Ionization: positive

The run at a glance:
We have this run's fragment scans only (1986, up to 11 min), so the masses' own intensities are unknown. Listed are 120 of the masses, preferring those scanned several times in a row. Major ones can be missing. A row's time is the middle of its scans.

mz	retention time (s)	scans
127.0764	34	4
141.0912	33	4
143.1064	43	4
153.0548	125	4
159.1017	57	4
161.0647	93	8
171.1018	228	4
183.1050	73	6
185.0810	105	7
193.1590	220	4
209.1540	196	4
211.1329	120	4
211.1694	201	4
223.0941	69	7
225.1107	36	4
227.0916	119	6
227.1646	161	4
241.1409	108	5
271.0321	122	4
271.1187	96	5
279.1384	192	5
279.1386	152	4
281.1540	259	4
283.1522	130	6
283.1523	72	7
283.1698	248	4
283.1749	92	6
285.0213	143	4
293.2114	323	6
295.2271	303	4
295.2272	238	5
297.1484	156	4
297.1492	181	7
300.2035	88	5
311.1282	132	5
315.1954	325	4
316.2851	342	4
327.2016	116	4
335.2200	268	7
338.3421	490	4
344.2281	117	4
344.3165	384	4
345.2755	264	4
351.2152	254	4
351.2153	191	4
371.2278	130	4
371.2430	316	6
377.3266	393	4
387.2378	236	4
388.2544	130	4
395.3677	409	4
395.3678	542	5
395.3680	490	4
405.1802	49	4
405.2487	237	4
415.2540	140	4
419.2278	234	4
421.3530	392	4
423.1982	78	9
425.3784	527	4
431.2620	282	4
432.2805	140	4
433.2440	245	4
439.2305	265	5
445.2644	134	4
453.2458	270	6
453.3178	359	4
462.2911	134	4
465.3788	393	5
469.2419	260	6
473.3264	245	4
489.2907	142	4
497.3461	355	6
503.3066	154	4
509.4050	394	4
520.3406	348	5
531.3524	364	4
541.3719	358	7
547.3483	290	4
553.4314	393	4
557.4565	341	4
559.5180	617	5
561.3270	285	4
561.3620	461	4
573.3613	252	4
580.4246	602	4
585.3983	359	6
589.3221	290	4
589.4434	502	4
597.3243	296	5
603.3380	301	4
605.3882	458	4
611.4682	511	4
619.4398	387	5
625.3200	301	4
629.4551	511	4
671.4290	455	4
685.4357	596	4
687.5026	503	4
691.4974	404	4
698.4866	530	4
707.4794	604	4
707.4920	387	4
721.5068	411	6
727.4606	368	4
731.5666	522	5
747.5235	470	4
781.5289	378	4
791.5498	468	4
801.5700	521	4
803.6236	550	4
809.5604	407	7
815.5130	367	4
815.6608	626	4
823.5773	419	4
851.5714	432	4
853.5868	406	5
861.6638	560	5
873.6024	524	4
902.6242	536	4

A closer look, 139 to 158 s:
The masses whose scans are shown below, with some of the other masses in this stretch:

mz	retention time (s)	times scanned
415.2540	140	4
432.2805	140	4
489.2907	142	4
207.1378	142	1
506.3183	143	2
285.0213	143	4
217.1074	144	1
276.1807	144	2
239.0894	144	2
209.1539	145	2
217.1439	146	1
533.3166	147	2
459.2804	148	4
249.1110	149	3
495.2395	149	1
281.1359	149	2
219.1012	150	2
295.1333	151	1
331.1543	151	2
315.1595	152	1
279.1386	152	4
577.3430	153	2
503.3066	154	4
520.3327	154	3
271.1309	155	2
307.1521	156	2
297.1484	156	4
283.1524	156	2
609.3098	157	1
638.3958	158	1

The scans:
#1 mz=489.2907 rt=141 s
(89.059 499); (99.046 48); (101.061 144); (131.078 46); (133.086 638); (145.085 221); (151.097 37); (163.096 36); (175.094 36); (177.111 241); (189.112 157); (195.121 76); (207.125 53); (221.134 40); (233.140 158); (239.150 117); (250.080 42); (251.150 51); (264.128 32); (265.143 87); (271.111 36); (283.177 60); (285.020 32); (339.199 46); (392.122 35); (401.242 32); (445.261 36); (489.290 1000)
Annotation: Tentative composition C21H45O12+. Estimated probability 0.61.
Ranked candidates for C21H44O12 [M+H]+: OCCOCCOCCOCC(COCCOCCOCCO)OCCOCCOCCO 6% | OCCOCCOCC(COCCOCCO)(COCCOCCO)COCCOCCO 4% | something else 90%
Peaks: 489.290 = C21H45O12+ (precursor) | 445.261 = C19H41O11+ | 339.199 = C15H31O8+ | 265.143 = C15H21O4+ | 189.112 = C9H17O4+ | 177.111 = C8H17O4+ | 163.096 = C7H15O4+ | 151.097 = C6H15O4+ | 145.085 = C7H13O3+ | 133.086 = C6H13O3+ | 89.059 = C4H9O2+

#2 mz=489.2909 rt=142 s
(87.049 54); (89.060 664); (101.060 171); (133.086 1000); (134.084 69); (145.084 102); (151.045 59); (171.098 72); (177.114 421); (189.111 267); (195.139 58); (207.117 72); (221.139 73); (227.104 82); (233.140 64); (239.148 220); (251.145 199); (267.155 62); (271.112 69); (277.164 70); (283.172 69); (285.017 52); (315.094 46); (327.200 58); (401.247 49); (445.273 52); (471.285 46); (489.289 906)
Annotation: Ion formula C21H45O12+; adduct and structure open. This scan alone may not settle the call. Estimated probability 0.91.
Ranked candidates for C21H44O12 [M+H]+: OCCOCCOCC(COCCOCCO)(COCCOCCO)COCCOCCO 31% | OCCOCCOCCOCC(COCCOCCOCCO)OCCOCCOCCO 6% | COC(O)COCCOCCOCCOCCOCCOCCOCCOCCOCCO 4% | something else 59%
Peaks: 489.289 = C21H45O12+ (precursor) | 327.200 = C14H31O8+ | 239.148 = C10H23O6+ | 221.139 = C10H21O5+ | 189.111 = C9H17O4+ | 133.086 = C6H13O3+ | 101.060 = C5H9O2+ | 89.060 = C4H9O2+

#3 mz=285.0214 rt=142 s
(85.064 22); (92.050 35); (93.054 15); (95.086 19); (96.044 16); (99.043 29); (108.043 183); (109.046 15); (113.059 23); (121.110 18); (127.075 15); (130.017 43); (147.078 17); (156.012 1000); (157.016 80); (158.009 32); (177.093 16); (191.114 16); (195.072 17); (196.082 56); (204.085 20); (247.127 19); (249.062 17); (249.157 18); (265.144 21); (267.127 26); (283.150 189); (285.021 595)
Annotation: Likely Sulfachloropyridazine, Nc1ccc(S(=O)(=O)Nc2ccc(Cl)nn2)cc1 (C10H9ClN4O2S, [M+H]+). Estimated probability 0.86. Likely class: Benzene and substituted derivatives.
Ranked candidates for C10H9ClN4O2S [M+H]+: Sulfachloropyridazine, Nc1ccc(S(=O)(=O)Nc2ccc(Cl)nn2)cc1 86% | Sulfaclozine, Nc1ccc(S(=O)(=O)Nc2cncc(Cl)n2)cc1 4% | something else 10%
Peaks: 285.021 = C10H10ClN4O2S+ (precursor) | 156.012 = C6H6NO2S+ | 130.017 = C4H5ClN3+ | 108.043 = C6H6NO+

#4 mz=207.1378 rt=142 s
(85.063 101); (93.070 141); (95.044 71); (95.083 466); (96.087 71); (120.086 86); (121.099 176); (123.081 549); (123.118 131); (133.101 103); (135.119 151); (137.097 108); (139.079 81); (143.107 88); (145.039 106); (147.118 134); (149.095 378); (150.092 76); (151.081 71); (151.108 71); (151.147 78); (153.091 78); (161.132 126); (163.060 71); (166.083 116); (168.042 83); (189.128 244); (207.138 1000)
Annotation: Ion formula C13H19O2+; adduct and structure open.

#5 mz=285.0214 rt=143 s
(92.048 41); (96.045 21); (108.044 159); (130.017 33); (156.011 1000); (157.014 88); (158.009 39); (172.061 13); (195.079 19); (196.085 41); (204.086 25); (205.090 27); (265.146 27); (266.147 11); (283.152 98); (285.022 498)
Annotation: Tentatively Sulfaclozine, Nc1ccc(S(=O)(=O)Nc2cncc(Cl)n2)cc1 (C10H9ClN4O2S, [M+H]+). Estimated probability 0.54. Likely class: Benzene and substituted derivatives. This scan alone may not settle the call.
Ranked candidates for C10H9ClN4O2S [M+H]+: Sulfaclozine, Nc1ccc(S(=O)(=O)Nc2cncc(Cl)n2)cc1 54% | Sulfachloropyridazine, Nc1ccc(S(=O)(=O)Nc2ccc(Cl)nn2)cc1 32% | something else 14%
Peaks: 285.022 = C10H10ClN4O2S+ (precursor) | 156.011 = C6H6NO2S+ | 108.044 = C6H6NO+

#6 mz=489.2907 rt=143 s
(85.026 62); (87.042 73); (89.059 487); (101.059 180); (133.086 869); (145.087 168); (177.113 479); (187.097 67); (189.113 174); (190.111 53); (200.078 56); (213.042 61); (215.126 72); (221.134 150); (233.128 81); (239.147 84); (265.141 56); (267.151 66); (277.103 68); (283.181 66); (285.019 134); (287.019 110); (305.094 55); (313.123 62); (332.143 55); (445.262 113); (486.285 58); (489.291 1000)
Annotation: Ion formula C21H45O12+; adduct and structure open. This scan alone may not settle the call. Estimated probability 0.91.
Ranked candidates for C21H44O12 [M+H]+: OCCOCCOCC(COCCOCCO)(COCCOCCO)COCCOCCO 31% | OCCOCCOCCOCC(COCCOCCOCCO)OCCOCCOCCO 6% | COC(O)COCCOCCOCCOCCOCCOCCOCCOCCOCCO 4% | something else 59%
Peaks: 489.291 = C21H45O12+ (precursor) | 445.262 = C19H41O11+ | 187.097 = C9H15O4+ | 133.086 = C6H13O3+ | 101.059 = C5H9O2+ | 89.059 = C4H9O2+

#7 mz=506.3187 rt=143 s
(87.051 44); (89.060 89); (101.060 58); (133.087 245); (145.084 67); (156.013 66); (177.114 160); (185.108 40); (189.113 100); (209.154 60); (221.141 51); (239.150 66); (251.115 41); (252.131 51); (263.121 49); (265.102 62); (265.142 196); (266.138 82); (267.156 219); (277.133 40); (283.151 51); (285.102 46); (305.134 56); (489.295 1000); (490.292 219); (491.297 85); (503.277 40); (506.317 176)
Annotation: Tentative composition C21H48NO12+. This ion alone may not settle the call.

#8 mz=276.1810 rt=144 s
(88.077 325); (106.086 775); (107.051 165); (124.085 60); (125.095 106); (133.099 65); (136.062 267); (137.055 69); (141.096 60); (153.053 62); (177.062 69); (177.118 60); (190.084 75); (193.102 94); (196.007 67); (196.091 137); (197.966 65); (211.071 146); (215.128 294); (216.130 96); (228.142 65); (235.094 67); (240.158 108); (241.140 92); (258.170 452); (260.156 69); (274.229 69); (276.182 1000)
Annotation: C13H26NO5+; most likely C13H25NO5 as [M+H]+. No structure assigned. Estimated probability 0.80.
Ranked candidates for C13H25NO5 [M+H]+: O=C(O)CCCCCCCC(=O)N(CCO)CCO (in silico) 18% | something else 82%
Peaks: 276.182 = C13H26NO5+ (precursor) | 258.170 = C13H24NO4+ | 240.158 = C13H22NO3+ | 215.128 = C11H19O4+ | 125.095 = C8H13O+ | 106.086 = C4H12NO2+

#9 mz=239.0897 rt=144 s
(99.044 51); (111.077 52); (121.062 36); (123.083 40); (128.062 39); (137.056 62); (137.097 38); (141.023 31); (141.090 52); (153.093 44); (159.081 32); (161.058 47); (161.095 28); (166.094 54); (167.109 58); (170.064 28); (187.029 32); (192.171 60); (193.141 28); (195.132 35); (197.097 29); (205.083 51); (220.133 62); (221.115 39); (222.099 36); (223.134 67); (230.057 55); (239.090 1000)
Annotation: Tentative composition C10H16NaO5+. This scan alone may not settle the call.

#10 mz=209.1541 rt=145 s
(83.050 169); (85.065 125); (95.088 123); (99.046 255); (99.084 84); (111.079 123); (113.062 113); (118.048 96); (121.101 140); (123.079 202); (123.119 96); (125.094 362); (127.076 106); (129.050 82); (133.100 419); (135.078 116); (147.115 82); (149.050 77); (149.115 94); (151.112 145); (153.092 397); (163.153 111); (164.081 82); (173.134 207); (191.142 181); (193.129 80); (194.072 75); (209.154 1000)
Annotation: Ion formula C13H21O2+; adduct and structure open.

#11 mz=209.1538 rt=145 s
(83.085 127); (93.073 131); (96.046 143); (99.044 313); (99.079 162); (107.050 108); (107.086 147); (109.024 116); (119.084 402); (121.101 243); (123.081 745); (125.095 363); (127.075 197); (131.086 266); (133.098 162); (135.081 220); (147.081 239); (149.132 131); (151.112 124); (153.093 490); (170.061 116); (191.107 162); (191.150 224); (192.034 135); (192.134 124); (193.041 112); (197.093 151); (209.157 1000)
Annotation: Losses from the precursor: C2H4O2 to 149.132. Low-mass fragments fit 149.132 C11H17+, 135.081 C9H11O+, 127.075 C7H11O2+, 123.081 C8H11O+, 121.101 C9H13+, 99.044 C5H7O2+, 83.085 C6H11+. Formula: undetermined. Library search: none.

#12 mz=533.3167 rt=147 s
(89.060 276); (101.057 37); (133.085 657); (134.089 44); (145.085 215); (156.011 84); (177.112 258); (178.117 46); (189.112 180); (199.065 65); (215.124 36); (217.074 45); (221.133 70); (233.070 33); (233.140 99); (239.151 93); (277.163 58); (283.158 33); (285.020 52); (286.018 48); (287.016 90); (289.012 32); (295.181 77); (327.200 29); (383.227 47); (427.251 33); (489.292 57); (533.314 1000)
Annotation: Tentative composition C23H49O13+. This scan alone may not settle the call.

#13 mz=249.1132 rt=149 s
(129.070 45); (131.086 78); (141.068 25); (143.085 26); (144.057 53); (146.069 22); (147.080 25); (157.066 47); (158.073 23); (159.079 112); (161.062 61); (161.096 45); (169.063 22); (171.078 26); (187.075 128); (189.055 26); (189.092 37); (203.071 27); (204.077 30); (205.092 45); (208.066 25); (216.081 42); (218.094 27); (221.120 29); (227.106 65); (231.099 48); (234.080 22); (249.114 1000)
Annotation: Losses from the precursor: C2H6O to 203.071, C2H4O2 to 189.092. Low-mass fragments fit 143.085 C11H11+, 129.070 C10H9+. Formula: undetermined. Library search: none.

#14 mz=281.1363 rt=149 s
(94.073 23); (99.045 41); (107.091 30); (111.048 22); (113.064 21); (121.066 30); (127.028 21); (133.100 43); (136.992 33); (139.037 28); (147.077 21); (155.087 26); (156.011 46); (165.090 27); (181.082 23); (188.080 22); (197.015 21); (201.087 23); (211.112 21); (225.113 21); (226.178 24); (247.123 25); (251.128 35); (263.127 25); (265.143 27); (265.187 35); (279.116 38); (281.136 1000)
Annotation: Tentative composition C13H22NaO5+. This ion alone may not settle the call.

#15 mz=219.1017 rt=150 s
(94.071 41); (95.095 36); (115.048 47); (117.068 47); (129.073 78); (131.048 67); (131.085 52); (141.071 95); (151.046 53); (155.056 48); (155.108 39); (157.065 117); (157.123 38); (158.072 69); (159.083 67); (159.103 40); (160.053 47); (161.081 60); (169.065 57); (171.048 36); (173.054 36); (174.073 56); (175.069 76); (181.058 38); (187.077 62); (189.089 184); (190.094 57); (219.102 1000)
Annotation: Tentative composition C13H15O3+.

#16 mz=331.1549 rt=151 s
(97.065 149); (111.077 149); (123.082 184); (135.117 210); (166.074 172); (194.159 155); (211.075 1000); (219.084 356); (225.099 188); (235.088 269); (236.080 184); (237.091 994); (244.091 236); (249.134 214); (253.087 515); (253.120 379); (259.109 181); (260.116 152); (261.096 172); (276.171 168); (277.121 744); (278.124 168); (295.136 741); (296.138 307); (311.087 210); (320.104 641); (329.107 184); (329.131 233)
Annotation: Ion formula C19H23O5+; adduct and structure open. This scan alone may not settle the call.

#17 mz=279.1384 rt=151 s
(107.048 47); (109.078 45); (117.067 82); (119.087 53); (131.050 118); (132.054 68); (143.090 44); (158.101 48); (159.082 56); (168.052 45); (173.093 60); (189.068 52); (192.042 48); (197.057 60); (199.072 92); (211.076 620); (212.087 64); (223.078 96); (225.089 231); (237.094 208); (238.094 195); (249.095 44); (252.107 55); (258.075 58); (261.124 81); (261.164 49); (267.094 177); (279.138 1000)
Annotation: Tentative composition C19H19O2+.

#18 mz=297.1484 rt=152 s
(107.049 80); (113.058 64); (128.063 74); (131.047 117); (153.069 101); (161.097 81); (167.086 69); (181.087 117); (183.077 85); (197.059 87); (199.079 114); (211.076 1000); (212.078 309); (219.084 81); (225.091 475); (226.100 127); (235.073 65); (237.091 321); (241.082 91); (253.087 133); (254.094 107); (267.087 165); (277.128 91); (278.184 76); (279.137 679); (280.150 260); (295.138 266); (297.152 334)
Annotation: Tentative composition C19H21O3+.

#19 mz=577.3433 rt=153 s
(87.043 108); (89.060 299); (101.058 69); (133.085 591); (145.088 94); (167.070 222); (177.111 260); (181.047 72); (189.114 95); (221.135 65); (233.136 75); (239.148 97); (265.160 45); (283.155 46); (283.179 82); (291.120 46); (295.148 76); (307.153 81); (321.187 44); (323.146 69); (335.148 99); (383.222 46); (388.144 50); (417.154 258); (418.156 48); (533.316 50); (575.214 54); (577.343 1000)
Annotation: C25H53O14+; most likely C25H52O14 as [M+H]+. No structure assigned. Estimated probability 0.77.
Peaks: 577.343 = C25H53O14+ (precursor) | 533.316 = C23H49O13+ | 307.153 = C17H23O5+ | 295.148 = C23H19+ | 239.148 = C10H23O6+ | 177.111 = C8H17O4+ | 167.070 = C9H11O3+ | 133.085 = C6H13O3+ | 89.060 = C4H9O2+ | 87.043 = C4H7O2+

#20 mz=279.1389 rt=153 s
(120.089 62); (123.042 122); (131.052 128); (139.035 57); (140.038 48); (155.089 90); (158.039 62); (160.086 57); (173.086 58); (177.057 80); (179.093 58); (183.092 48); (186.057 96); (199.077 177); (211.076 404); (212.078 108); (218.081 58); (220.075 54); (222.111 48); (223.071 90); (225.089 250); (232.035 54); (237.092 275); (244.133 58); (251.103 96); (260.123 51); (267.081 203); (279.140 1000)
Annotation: Losses from the precursor: C3H6 to 237.092, C5H8 to 211.076. Formula: undetermined. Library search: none.

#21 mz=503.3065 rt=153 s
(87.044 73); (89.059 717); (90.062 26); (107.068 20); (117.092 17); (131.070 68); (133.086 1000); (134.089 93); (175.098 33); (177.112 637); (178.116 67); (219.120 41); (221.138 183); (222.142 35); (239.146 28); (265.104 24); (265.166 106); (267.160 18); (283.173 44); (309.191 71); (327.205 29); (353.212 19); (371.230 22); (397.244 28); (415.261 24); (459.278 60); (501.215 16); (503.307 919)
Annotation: Neutral formula C22H46O12 ([M+H]+); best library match undecaethylene glycol, SMILES OCCOCCOCCOCCOCCOCCOCCOCCOCCOCCOCCO. Class: Organic oxygen compounds / Organooxygen compounds.
Peaks: 503.307 = C22H47O12+ (precursor) | 283.173 = C12H27O7+ | 221.138 = C10H21O5+ | 177.112 = C8H17O4+ | 133.086 = C6H13O3+ | 131.070 = C6H11O3+ | 89.059 = C4H9O2+ | 87.044 = C4H7O2+

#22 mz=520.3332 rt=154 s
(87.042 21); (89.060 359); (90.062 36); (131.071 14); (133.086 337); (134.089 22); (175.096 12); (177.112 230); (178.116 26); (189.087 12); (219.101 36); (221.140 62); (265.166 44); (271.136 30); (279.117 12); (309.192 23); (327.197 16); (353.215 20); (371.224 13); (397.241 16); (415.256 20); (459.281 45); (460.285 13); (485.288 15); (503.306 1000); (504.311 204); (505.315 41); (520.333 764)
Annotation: Elutes with scan 21, and together they fit one molecule, C22H46O12, as [M+H]+ there and [M+NH4]+ here. Likely undecaethylene glycol, OCCOCCOCCOCCOCCOCCOCCOCCOCCOCCOCCO (C22H46O12, [M+NH4]+). Estimated probability 0.86. Likely class: Organooxygen compounds.
Ranked candidates for C22H46O12 [M+NH4]+: undecaethylene glycol, OCCOCCOCCOCCOCCOCCOCCOCCOCCOCCOCCO 86% | something else 14%
Peaks: 520.333 = C22H50NO12+ (precursor) | 503.306 = C22H47O12+ | 459.281 = C20H43O11+ | 177.112 = C8H17O4+ | 133.086 = C6H13O3+ | 89.060 = C4H9O2+

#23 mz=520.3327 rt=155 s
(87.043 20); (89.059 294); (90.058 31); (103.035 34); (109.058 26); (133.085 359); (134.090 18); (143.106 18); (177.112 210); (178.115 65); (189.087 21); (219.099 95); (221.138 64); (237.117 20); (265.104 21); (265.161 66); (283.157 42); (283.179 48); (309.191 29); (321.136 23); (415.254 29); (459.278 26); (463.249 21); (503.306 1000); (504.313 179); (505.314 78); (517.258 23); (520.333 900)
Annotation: Appears at about the same time as scan 21, and together they fit one molecule, C22H46O12, as [M+H]+ there and [M+NH4]+ here. Likely undecaethylene glycol, OCCOCCOCCOCCOCCOCCOCCOCCOCCOCCOCCO (C22H46O12, [M+NH4]+). Estimated probability 0.85. Likely class: Organooxygen compounds.
Ranked candidates for C22H46O12 [M+NH4]+: undecaethylene glycol, OCCOCCOCCOCCOCCOCCOCCOCCOCCOCCOCCO 85% | something else 15%
Peaks: 520.333 = C22H50NO12+ (precursor) | 503.306 = C22H47O12+ | 221.138 = C10H21O5+ | 177.112 = C8H17O4+ | 133.085 = C6H13O3+ | 89.059 = C4H9O2+

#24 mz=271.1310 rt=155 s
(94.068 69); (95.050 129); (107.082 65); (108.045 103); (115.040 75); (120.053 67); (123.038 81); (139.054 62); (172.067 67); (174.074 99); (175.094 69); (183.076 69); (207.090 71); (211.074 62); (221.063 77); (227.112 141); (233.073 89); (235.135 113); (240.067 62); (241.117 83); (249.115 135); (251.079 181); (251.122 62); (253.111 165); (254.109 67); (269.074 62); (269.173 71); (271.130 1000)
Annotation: Tentative composition C15H20NaO3+. This scan alone may not settle the call.

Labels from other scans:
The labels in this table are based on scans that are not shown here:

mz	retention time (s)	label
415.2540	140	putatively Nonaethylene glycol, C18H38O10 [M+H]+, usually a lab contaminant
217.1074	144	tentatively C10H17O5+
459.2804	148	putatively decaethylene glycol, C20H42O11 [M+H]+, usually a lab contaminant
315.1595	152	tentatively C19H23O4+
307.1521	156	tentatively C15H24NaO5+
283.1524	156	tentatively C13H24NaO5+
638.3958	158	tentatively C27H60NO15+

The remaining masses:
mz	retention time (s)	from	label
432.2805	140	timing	probably [M+NH4]+ of the molecule that gives 415.2540 (putatively Nonaethylene glycol), usually a lab contaminant
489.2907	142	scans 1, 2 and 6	tentatively C21H45O12+, in a PEG-type series, so probably a contaminant
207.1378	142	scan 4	probably C13H19O2+
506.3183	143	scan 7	tentatively C21H48NO12+
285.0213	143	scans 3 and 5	likely Sulfachloropyridazine, C10H9ClN4O2S [M+H]+, often an added standard
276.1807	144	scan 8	probably C13H25NO5 [M+H]+
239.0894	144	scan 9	tentatively C10H16NaO5+
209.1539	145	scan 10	probably C13H21O2+
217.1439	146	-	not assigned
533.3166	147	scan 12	tentatively C23H49O13+, in a PEG-type series, so probably a contaminant
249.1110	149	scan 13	not assigned
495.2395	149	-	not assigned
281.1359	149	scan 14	tentatively C13H22NaO5+
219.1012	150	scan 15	tentatively C13H15O3+
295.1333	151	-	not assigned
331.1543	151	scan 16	probably C19H23O5+
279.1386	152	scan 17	tentatively C19H19O2+
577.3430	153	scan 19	probably C25H52O14 [M+H]+, in a PEG-type series, so probably a contaminant
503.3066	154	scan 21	putatively undecaethylene glycol, C22H46O12 [M+H]+, usually a lab contaminant
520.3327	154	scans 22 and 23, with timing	probably [M+NH4]+ of the molecule that gives 503.3066 (putatively undecaethylene glycol), usually a lab contaminant
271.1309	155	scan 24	tentatively C15H20NaO3+
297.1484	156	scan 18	tentatively C19H21O3+
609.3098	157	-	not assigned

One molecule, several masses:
- At 140 s, 2 masses probably come from one molecule, putatively Nonaethylene glycol (C18H38O10), usually a lab contaminant: 415.2540 [M+H]+ and 432.2805 [M+NH4]+.
- At 154 s, 2 masses probably come from one molecule, putatively undecaethylene glycol (C22H46O12), usually a lab contaminant: 503.3066 [M+H]+ and 520.3327 [M+NH4]+.